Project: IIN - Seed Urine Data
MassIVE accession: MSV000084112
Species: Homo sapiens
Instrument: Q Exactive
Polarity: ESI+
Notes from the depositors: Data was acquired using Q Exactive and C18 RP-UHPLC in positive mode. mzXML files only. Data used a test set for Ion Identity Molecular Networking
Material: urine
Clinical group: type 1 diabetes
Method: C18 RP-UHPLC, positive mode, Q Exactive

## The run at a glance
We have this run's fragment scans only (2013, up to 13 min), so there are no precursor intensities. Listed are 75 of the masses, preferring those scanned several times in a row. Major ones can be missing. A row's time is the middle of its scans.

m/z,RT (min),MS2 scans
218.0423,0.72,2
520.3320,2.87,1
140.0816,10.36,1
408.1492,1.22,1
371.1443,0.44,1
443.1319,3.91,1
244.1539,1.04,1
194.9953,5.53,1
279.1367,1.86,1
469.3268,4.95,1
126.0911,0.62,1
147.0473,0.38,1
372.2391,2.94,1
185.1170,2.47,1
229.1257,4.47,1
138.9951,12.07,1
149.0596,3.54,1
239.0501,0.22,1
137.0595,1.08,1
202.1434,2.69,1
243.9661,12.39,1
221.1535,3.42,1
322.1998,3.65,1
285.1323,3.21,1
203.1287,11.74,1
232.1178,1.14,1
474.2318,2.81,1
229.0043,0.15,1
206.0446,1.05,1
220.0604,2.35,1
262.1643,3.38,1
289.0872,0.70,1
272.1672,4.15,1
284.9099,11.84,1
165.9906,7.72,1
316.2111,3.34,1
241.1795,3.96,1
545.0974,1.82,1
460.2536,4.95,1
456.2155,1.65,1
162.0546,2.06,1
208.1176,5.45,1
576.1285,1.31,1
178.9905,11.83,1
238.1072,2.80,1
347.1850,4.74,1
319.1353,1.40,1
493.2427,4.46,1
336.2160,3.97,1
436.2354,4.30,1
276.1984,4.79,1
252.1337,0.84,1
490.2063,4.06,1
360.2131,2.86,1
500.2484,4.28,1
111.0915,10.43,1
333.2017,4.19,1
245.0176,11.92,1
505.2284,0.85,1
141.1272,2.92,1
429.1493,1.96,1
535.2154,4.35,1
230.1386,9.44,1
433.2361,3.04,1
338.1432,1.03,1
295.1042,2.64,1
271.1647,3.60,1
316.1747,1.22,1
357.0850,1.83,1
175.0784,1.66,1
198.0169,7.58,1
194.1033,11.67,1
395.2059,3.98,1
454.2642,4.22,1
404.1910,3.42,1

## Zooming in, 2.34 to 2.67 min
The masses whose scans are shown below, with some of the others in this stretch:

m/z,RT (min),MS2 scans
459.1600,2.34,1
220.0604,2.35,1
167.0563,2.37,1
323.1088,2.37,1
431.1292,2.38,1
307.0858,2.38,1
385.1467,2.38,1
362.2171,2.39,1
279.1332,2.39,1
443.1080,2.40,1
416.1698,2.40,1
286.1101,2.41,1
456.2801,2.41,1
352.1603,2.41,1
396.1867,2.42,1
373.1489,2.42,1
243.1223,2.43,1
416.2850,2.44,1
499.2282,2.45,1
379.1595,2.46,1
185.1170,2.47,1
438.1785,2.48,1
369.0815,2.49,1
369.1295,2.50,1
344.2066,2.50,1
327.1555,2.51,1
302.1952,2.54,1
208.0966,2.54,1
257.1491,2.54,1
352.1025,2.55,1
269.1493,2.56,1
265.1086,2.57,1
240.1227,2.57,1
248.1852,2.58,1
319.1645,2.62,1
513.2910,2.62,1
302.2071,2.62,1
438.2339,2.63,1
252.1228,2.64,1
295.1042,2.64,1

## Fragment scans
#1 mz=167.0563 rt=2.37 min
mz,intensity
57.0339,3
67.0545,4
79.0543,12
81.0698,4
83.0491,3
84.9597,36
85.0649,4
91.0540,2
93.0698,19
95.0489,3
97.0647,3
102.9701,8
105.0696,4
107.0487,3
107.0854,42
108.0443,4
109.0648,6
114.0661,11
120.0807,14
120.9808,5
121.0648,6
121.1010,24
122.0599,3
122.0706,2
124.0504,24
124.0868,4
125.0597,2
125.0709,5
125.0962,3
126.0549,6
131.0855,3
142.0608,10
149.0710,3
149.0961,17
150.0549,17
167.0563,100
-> Neutral losses: HNCO to 124.0504. Peaks explained: 124.0504 C5H6N3O+, 57.0339 C3H5O+. Likely formula C6H6N4O2 ([M+H]+, ion C6H7N4O2+). Some main peaks are unassigned, so the spectrum may be mixed.

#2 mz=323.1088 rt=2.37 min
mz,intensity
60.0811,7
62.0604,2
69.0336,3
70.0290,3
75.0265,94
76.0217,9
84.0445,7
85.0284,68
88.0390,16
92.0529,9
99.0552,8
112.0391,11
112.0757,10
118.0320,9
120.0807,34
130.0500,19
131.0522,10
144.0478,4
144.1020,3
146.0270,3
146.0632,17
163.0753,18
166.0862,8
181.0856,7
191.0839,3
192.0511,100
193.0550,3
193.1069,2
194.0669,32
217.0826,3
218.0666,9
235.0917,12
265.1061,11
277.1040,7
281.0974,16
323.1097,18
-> Peaks explained: 192.0511 C7H14NOS2+, 75.0265 C3H7S+. Likely formula C12H22N2O4S2 ([M+H]+, ion C12H23N2O4S2+). Likely class: Carboxylic acids and derivatives.
Structure candidates for C12H22N2O4S2 [M+H]+, most likely first: CSCCNC(=O)CC(C)SCC(NC(C)=O)C(=O)O (in silico), p=0.13; other, p=0.87

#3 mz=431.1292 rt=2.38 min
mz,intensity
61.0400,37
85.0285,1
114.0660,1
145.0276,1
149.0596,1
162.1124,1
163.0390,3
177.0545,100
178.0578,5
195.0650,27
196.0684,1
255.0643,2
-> Tentative formulas, best first: C17H23N2O11+ 0.85. If right, neutral C17H22N2O11, [M+H]+. If C17H23N2O11+: fragment formulas: 195.0650 C10H11O4+, 177.0545 C10H9O3+.

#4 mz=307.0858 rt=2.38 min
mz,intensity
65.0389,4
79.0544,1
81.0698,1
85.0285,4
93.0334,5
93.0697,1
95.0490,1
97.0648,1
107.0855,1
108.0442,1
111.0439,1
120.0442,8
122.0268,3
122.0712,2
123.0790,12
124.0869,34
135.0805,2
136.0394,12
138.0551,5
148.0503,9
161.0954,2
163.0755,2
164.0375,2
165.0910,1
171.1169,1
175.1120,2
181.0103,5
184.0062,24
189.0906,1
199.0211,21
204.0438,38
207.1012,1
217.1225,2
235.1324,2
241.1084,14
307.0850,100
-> Fragments: 204.0438 C6H10N3O3S+, 124.0869 C6H10N3+. Likely Cc1cc(C)nc(NS(=O)(=O)c2ccc(NC=O)cc2)n1 (C13H14N4O3S, [M+H]+). Likely class: Benzene and substituted derivatives.
Structure candidates for C13H14N4O3S [M+H]+, most likely first: Cc1cc(C)nc(NS(=O)(=O)c2ccc(NC=O)cc2)n1, p=0.70; other, p=0.30

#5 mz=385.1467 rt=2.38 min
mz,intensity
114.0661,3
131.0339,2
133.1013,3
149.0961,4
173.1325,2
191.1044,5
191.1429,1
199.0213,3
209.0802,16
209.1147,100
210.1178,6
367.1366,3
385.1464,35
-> Peaks explained: 209.1147 C10H18NaO3+, 209.0802 C11H13O4+, 191.1044 C10H16NaO2+, 149.0961 C10H13O+. Likely formula C16H26O9 ([M+Na]+, ion C16H26NaO9+).

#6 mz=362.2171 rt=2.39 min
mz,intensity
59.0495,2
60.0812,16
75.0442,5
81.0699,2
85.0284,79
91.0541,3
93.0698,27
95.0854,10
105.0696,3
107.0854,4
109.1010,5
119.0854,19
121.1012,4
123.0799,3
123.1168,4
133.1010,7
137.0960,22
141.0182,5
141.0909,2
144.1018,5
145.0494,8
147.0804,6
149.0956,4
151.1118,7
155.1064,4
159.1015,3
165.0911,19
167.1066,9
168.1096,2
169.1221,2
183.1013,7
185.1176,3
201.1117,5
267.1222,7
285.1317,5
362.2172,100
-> A weak lead: CAR 10:1;O3, C17H31NO7, [M+H]+.

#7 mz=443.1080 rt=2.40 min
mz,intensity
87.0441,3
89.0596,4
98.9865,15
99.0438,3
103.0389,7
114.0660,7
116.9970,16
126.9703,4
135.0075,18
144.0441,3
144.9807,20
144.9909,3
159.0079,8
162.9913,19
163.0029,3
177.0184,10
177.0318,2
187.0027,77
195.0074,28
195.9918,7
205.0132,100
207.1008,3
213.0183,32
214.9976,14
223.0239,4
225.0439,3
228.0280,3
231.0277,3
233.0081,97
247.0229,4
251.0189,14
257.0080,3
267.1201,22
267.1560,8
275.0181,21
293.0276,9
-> Low-mass fragments fit 114.0660 C4H8N3O+, 103.0389 C4H7O3+. Tentative formulas, best first: C13H25N4O9P2+ 0.09.

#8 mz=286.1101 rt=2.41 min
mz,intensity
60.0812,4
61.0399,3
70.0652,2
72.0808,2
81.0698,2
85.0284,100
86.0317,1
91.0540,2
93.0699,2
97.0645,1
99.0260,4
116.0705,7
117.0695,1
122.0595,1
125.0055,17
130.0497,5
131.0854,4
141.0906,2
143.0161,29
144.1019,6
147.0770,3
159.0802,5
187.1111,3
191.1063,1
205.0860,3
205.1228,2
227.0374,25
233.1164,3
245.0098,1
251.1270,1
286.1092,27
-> Assigned product ions: 227.0374 C10H11O4S+, 144.1019 C7H14NO2+, 143.0161 C6H7O2S+, 125.0055 C6H5OS+, 116.0705 C5H10NO2+, 85.0284 C4H5O2+. Ion formula C13H20NO4S+; adduct and structure open.

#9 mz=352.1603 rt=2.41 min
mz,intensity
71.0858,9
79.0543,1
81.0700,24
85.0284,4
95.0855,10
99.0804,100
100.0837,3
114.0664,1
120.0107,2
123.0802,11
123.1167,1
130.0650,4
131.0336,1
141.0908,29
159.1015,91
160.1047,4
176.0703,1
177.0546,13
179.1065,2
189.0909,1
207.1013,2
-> Likely formula C14H22O9 ([M+NH4]+, ion C14H26NO9+).

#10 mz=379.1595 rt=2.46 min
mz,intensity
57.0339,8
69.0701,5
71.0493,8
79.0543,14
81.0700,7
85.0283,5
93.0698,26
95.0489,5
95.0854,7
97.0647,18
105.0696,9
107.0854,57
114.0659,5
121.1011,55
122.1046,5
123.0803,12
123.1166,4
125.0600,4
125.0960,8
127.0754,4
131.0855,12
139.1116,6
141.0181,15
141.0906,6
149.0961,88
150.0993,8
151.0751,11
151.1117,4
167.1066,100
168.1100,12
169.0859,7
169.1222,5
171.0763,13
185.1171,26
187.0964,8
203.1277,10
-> Peaks explained: 167.1066 C10H15O2+, 149.0961 C10H13O+, 107.0854 C8H11+. Ion formula C16H27O10+; adduct and structure open.

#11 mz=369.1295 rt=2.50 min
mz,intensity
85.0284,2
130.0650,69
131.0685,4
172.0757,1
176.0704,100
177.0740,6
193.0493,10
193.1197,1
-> Likely formula C16H17NO8 ([M+NH4]+, ion C16H21N2O8+).
Structure candidates for C16H17NO8 [M+NH4]+, most likely first: O=C(O)Cc1cn(C2OC(C(=O)O)C(O)C(O)C2O)c2ccccc12 (in silico), p=0.13; Indolylacetylglucuronide, O=C(Cc1c[nH]c2ccccc12)OC1OC(C(=O)O)C(O)C(O)C1O, p=0.05; other, p=0.82

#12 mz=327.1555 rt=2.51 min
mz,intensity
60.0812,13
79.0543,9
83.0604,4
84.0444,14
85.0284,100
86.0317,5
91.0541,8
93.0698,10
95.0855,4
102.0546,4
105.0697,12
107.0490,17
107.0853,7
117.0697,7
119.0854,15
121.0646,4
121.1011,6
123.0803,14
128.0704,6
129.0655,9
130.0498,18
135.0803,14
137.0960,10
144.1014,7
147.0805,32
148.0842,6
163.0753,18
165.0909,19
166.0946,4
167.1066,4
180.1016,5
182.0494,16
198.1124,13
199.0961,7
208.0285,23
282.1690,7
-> Neutral losses: C5H7NO3 to 198.1124. Likely formula C15H22N2O6 ([M+H]+, ion C15H23N2O6+). A better scan would help confirm this.

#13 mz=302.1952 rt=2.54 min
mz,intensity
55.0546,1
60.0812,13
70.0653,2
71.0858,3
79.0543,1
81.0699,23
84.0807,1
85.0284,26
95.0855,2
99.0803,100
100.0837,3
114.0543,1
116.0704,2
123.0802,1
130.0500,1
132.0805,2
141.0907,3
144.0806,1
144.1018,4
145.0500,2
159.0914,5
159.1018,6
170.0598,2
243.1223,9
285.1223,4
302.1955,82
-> Likely formula C15H27NO5 ([M+H]+, ion C15H28NO5+).
Structure candidates for C15H27NO5 [M+H]+, most likely first: CC1CCCC(CC(=O)OC(CC(=O)[O-])C[N+](C)(C)C)O1 (in silico), p=0.12; CCC1CCC(CC(=O)OC(CC(=O)[O-])C[N+](C)(C)C)O1 (in silico), p=0.03; other, p=0.85

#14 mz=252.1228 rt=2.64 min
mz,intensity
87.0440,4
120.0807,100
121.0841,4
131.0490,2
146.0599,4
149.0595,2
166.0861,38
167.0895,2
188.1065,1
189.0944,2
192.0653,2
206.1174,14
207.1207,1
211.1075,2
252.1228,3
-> Likely formula C13H17NO4 ([M+H]+, ion C13H18NO4+). Likely class: Carboxylic acids and derivatives.

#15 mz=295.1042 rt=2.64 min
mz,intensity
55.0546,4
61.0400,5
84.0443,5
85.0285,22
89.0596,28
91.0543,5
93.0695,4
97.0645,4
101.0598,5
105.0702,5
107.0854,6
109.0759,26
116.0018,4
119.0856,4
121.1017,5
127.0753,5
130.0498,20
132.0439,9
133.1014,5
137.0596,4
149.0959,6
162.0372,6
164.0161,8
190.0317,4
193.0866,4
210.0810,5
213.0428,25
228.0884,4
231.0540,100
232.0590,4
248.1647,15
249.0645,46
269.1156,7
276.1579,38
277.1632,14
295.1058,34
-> Low-mass fragments fit 130.0498 C5H8NO3+, 109.0759 C6H9N2+, 107.0854 C8H11+, 89.0596 C4H9O2+, 85.0285 C4H5O2+. Possible markers: 89.0596 (polyethylene glycol unit).

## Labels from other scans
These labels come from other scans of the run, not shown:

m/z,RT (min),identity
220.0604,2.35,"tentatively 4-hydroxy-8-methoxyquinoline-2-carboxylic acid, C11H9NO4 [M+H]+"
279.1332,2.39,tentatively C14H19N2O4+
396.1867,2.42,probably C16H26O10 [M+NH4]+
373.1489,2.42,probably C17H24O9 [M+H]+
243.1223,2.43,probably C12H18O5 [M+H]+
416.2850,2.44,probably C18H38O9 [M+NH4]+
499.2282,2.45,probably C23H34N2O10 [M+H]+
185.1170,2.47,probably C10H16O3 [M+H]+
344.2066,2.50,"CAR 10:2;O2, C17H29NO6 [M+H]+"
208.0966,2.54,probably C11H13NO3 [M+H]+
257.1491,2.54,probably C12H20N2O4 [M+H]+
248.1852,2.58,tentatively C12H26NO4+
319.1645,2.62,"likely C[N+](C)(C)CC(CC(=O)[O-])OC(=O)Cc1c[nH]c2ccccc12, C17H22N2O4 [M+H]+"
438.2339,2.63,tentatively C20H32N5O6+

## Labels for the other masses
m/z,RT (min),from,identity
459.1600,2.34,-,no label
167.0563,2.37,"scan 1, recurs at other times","probably C6H6N4O2 [M+H]+ (the spectrum may be mixed) (perhaps background, or a peak's tail)"
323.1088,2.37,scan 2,probably C12H22N2O4S2 [M+H]+
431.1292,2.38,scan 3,no label
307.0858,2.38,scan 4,"likely Cc1cc(C)nc(NS(=O)(=O)c2ccc(NC=O)cc2)n1, C13H14N4O3S [M+H]+"
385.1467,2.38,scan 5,probably C16H26O9 [M+Na]+
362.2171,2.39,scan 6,"tentatively CAR 10:1;O3, C17H31NO7 [M+H]+"
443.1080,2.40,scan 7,no label
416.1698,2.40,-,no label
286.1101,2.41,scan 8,C13H20NO4S+
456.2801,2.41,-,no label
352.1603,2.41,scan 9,probably C14H22O9 [M+NH4]+
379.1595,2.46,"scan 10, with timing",probably [M+H]+ of the molecule that gives 396.1867 (C16H26O10)
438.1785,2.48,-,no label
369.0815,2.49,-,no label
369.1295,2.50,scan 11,probably C16H17NO8 [M+NH4]+
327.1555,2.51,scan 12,probably C15H22N2O6 [M+H]+
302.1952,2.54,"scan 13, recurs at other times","probably C15H27NO5 [M+H]+ (perhaps background, or a peak's tail)"
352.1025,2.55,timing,probably [M+H]+ of the molecule that gives 369.1295 (C16H17NO8)
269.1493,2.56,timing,probably [M+NH4]+ of the molecule that gives 252.1228 (C13H17NO4)
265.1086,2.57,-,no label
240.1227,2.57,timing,probably [M+H-NH3]+ of the molecule that gives 257.1491 (C12H20N2O4)
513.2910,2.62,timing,probably [2M+H]+ of the molecule that gives 257.1491 (C12H20N2O4)
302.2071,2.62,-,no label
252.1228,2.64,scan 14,probably C13H17NO4 [M+H]+
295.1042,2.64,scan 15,no label

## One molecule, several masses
- At 2.42 min, 2 masses probably come from one molecule, C16H26O10: 396.1867 [M+NH4]+ and 379.1595 [M+H]+.
- At 2.50 min, 2 masses probably come from one molecule, C16H17NO8: 369.1295 [M+NH4]+ and 352.1025 [M+H]+.
- At 2.54 min, 3 masses probably come from one molecule, C12H20N2O4: 257.1491 [M+H]+, 513.2910 [2M+H]+ and 240.1227 [M+H-NH3]+.
- At 2.64 min, 2 masses probably come from one molecule, C13H17NO4: 252.1228 [M+H]+ and 269.1493 [M+NH4]+.